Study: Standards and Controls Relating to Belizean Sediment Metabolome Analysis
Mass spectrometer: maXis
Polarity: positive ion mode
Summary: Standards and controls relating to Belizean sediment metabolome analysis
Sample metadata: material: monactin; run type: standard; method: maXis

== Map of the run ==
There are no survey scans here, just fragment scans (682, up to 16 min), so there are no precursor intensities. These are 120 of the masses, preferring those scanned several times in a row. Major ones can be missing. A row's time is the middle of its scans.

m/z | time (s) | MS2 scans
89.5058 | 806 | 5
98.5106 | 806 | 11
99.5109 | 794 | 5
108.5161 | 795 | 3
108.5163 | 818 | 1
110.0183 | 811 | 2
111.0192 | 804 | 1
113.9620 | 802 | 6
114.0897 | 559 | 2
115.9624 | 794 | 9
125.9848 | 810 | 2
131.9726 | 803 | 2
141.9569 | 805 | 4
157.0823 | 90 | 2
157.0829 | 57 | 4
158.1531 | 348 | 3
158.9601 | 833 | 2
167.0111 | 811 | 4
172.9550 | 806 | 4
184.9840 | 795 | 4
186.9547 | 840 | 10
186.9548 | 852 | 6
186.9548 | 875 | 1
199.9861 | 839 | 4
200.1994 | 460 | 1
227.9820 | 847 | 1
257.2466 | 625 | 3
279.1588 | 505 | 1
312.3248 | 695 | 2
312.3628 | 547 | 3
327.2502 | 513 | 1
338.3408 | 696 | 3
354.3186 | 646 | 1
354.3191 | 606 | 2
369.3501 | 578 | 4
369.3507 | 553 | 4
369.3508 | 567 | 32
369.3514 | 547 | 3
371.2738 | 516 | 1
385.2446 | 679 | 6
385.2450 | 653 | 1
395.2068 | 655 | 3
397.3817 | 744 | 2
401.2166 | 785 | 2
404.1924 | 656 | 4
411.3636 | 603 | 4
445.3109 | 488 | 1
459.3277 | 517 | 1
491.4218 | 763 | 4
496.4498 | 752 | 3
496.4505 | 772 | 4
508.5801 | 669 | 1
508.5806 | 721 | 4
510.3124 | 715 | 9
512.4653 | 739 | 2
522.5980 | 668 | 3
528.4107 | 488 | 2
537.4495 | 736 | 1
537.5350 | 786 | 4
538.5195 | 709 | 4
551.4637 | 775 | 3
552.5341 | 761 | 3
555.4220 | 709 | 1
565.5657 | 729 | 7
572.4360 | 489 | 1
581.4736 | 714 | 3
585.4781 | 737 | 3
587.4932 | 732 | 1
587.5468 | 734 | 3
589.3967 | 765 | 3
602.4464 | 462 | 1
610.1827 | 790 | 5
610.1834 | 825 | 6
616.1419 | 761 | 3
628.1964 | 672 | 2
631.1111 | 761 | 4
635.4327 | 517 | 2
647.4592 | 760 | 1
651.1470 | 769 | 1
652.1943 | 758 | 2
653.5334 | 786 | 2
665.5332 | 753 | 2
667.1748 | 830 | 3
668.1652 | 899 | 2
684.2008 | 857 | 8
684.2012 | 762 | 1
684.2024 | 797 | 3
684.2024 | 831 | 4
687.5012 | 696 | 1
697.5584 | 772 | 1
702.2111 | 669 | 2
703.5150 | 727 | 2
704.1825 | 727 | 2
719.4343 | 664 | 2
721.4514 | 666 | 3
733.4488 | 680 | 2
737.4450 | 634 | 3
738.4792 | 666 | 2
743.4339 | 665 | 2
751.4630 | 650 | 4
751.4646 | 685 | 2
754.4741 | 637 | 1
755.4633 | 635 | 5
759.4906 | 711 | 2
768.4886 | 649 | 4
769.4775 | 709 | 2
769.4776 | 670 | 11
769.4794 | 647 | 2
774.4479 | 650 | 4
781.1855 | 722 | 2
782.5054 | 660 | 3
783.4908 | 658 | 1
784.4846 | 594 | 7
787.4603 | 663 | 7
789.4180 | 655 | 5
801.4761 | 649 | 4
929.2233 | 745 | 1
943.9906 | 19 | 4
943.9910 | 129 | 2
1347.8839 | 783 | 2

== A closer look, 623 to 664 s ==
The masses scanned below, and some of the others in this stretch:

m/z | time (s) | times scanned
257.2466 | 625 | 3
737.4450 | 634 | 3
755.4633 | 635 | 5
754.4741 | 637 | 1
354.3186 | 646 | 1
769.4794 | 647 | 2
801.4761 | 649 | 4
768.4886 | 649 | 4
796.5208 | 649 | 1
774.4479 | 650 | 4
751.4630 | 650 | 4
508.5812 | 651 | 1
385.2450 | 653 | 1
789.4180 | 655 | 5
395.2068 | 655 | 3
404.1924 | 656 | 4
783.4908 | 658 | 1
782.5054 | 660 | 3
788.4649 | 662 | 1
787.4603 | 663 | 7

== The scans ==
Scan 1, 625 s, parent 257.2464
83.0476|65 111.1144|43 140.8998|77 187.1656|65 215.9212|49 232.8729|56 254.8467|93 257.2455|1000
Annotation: Ion formula probably C16H33O2+. A better scan would help confirm this.

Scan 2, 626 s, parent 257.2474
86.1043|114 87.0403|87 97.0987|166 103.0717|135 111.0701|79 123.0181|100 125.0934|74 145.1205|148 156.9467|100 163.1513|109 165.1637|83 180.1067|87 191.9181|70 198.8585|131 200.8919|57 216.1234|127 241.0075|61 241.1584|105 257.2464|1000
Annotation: The ion is C16H33O2+. A better scan would help confirm this.

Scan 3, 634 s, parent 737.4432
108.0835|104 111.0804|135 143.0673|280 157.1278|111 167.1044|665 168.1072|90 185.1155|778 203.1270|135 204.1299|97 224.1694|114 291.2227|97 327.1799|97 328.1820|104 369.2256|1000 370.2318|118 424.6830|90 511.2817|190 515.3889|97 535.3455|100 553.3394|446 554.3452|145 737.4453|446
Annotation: Ion formula probably C40H65O12+.

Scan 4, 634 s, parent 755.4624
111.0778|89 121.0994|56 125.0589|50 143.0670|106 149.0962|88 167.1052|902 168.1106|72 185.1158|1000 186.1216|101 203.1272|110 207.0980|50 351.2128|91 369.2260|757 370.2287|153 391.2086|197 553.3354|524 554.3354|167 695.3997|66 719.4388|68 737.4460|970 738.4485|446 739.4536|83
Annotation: Losses from the precursor: H2O to 737.4460. Fragments with one fitting formula: 125.0589 C7H9O2+.

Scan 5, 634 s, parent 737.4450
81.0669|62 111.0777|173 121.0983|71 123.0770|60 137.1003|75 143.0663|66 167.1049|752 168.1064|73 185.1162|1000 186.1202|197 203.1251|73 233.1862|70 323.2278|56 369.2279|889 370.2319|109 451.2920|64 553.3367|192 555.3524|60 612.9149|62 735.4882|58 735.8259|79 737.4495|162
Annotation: The ion is C40H65O12+. (p = 1.00). Likely class: Macrolides and analogues.
Assigned peaks: 737.4495 = precursor; 185.1162 = C10H17O3+; 167.1049 = C10H15O2+

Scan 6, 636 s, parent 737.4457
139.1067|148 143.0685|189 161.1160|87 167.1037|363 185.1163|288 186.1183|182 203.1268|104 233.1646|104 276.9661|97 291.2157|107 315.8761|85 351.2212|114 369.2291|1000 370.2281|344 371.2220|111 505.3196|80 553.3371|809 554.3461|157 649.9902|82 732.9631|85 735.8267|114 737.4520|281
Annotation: The ion is C40H65O12+.

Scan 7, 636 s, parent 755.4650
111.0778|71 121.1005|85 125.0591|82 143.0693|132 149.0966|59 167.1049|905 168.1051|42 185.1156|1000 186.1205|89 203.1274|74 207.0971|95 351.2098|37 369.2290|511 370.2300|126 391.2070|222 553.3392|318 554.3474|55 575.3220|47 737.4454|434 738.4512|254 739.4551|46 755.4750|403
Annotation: Fragments with one fitting formula: 143.0693 C7H11O3+, 125.0591 C7H9O2+, 121.1005 C9H13+.

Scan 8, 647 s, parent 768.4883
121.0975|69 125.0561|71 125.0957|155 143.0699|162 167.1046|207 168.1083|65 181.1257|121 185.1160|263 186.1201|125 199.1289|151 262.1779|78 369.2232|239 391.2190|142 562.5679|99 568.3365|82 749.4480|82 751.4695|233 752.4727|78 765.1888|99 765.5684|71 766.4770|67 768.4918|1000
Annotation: Fragments with one fitting formula: 143.0699 C7H11O3+, 125.0957 C8H13O+.

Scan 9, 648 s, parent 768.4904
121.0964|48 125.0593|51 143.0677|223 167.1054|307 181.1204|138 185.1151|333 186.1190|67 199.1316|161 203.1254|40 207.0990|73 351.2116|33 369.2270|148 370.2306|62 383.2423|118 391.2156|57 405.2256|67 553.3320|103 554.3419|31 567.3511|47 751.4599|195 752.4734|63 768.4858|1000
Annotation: The ion is C41H70NO12+. (p = 1.00). Likely class: Macrolides and analogues.
Assigned peaks: 768.4858 = precursor; 751.4599 = C41H67O12+ (loss of NH3); 567.3511 = C31H51O9+; 553.3320 = C30H49O9+; 405.2256 = C23H33O6+; 383.2423 = C24H33NO3+•; 369.2270 = C23H31NO3+•; 203.1254 = C10H19O4+; 199.1316 = C11H19O3+; 185.1151 = C10H17O3+; 181.1204 = C11H17O2+; 167.1054 = C10H15O2+; 125.0593 = C7H9O2+

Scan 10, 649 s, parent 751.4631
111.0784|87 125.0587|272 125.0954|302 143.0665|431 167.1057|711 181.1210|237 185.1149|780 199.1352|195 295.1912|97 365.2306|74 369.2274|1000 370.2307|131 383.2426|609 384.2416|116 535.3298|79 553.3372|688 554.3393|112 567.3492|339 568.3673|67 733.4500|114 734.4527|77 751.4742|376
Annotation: Ion formula probably C41H67O12+. This ion alone may not settle the call.

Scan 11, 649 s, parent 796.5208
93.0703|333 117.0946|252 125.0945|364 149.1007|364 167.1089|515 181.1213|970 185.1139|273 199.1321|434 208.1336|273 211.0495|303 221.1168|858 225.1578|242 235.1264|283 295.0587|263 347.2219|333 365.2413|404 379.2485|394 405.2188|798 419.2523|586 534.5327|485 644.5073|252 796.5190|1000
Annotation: Ion formula probably C43H74NO12+.

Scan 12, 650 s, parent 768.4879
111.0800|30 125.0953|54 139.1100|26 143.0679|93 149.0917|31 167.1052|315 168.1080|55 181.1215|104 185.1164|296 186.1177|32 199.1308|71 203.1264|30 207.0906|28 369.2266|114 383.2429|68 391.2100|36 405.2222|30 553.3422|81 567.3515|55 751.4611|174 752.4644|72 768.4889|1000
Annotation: Fragments with one fitting formula: 125.0953 C8H13O+, 111.0800 C7H11O+.

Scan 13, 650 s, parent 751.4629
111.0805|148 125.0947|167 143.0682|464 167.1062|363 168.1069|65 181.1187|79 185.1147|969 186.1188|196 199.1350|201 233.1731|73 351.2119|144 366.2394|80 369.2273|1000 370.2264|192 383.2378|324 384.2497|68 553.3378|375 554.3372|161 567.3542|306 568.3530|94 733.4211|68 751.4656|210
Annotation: Ion formula probably C41H67O12+. This ion alone may not settle the call.

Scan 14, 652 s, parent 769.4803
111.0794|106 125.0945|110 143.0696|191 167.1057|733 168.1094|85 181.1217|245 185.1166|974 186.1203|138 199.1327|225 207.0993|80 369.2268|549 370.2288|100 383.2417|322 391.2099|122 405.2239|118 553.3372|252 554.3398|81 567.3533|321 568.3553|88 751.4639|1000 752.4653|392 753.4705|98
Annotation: Losses from the precursor: H2O to 751.4639. Fragments with one fitting formula: 143.0696 C7H11O3+.

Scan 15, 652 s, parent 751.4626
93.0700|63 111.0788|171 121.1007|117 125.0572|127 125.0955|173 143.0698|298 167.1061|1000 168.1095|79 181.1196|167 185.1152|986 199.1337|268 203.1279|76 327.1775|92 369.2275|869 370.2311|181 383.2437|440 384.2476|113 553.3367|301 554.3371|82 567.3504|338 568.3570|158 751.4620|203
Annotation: [M+H]+ of C41H66O12; a weak lead is Monactin, CCC1CC2CCC(O2)C(C)C(=O)OC(C)CC2CCC(O2)C(C)C(=O)OC(C)CC2CCC(O2)C(C)C(=O)OC(C)CC2CCC(O2)C(C)C(=O)O1 or something close to it. (p = 0.62). Likely class: Macrolides and analogues.
Ranked candidates: 40% Monactin, CCC1CC2CCC(O2)C(C)C(=O)OC(C)CC2CCC(O2)C(C)C(=O)OC(C)CC2CCC(O2)C(C)C(=O)OC(C)CC2CCC(O2)C(C)C(=O)O1 as [M+H]+; 5% CCC(O)CC1CCC(C(C)C(=O)OC(C)CC2CCC(C(C)C(=O)OC(C)CC3CCC(C(C)C(=O)OC(C)CC4CCC(C(C)C(=O)O)O4)O3)O2)O1 as [M+H-H2O]+; 55% not listed
Assigned peaks: 751.4620 = precursor; 568.3570 = C31H52O9+•; 567.3504 = C31H51O9+; 327.1775 = C17H27O6+; 185.1152 = C10H17O3+; 167.1061 = C10H15O2+; 143.0698 = C7H11O3+; 125.0955 = C8H13O+; 121.1007 = C9H13+; 111.0788 = C7H11O+; 93.0700 = C7H9+

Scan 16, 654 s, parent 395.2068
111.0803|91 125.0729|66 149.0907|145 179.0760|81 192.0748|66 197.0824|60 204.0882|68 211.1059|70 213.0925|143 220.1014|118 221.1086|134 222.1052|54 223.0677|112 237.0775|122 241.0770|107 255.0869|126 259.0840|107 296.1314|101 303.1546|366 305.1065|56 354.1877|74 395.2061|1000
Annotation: Fragments with one fitting formula: 149.0907 C5H13N2O3+, 111.0803 C7H11O+.

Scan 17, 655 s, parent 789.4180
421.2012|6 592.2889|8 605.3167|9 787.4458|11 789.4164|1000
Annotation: Elutes with scan 15, and the two masses fit one molecule, C41H66O12, as [M+H]+ there and [M+K]+ here. So this ion is probably C41H66KO12+.

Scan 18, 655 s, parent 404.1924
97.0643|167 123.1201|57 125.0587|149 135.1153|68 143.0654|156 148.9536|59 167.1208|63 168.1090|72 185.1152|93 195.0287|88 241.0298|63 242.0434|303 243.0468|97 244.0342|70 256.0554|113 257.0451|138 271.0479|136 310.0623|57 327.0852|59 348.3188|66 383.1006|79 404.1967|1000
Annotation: Fragments with one fitting formula: 135.1153 C10H15+, 125.0587 C7H9O2+, 97.0643 C6H9O+.

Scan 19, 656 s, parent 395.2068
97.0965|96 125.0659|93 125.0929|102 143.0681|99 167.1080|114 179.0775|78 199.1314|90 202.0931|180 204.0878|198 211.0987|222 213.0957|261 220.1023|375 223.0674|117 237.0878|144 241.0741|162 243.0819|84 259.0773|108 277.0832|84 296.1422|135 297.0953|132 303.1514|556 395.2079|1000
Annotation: No confident match or formula.

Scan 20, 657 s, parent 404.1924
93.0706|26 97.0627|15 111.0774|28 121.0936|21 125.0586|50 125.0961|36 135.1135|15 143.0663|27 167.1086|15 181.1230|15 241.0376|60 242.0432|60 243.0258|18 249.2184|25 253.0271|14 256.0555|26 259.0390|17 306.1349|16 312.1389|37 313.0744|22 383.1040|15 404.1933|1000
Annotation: Fragments with one fitting formula: 125.0586 C7H9O2+.

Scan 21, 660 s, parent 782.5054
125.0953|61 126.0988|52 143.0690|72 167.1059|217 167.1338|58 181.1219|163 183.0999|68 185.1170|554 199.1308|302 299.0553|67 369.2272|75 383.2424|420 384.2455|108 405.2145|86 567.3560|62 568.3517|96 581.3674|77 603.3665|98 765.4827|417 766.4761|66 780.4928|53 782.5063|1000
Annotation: Fragments with one fitting formula: 167.1059 C10H15O2+, 125.0953 C8H13O+.

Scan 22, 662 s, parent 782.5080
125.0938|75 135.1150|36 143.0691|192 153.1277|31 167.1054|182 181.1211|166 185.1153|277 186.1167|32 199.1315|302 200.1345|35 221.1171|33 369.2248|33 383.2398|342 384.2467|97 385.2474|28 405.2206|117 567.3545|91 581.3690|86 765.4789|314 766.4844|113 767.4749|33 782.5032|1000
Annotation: [M+NH4]+ of C42H68O12; probably Dinactin, CCC1CC2CCC(O2)C(C)C(=O)OC(CC)CC2CCC(O2)C(C)C(=O)OC(C)CC2CCC(O2)C(C)C(=O)OC(C)CC2CCC(O2)C(C)C(=O)O1 or a near isomer. (p = 0.89). Likely class: Macrolides and analogues.
Ranked candidates for C42H68O12 [M+NH4]+: 92% Dinactin, CCC1CC2CCC(O2)C(C)C(=O)OC(CC)CC2CCC(O2)C(C)C(=O)OC(C)CC2CCC(O2)C(C)C(=O)OC(C)CC2CCC(O2)C(C)C(=O)O1; 8% not listed
Assigned peaks: 782.5032 = precursor; 384.2467 = C21H36O6+•; 383.2398 = C21H35O6+; 369.2248 = C20H33O6+; 199.1315 = C11H19O3+; 185.1153 = C10H17O3+; 181.1211 = C11H17O2+; 167.1054 = C10H15O2+; 143.0691 = C7H11O3+; 135.1150 = C10H15+

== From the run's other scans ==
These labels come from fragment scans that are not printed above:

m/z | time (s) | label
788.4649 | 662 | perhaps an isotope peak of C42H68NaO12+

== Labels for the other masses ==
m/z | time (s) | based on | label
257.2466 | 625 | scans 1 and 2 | tentatively C16H33O2+
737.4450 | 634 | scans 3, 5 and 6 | tentatively C40H65O12+
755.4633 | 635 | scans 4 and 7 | unknown
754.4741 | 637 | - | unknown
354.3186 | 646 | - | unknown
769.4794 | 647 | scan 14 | unknown
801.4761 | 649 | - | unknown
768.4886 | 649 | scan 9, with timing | probably [M+NH4]+ of the molecule that gives 751.4630 (tentatively Monactin or an isomer)
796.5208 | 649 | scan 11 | tentatively C43H74NO12+
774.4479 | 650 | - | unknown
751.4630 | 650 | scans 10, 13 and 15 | tentatively Monactin or an isomer, C41H66O12 [M+H]+
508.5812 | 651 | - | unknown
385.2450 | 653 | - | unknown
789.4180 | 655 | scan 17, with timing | probably [M+K]+ of the molecule that gives 751.4630 (tentatively Monactin or an isomer)
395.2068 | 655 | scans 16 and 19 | unknown
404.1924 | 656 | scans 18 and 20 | unknown
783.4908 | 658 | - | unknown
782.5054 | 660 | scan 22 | likely Dinactin or an isomer, C42H68O12 [M+NH4]+, usually a lab contaminant
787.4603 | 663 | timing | probably [M+Na]+ of the molecule that gives 782.5054 (likely Dinactin or an isomer), usually a lab contaminant

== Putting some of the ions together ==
- At 650 s, 3 masses probably come from one molecule, tentatively Monactin or an isomer (C41H66O12): 751.4630 [M+H]+, 768.4886 [M+NH4]+ and 789.4180 [M+K]+.
- At 660 s, 2 masses probably come from one molecule, likely Dinactin or an isomer (C42H68O12), usually a lab contaminant: 782.5054 [M+NH4]+ and 787.4603 [M+Na]+.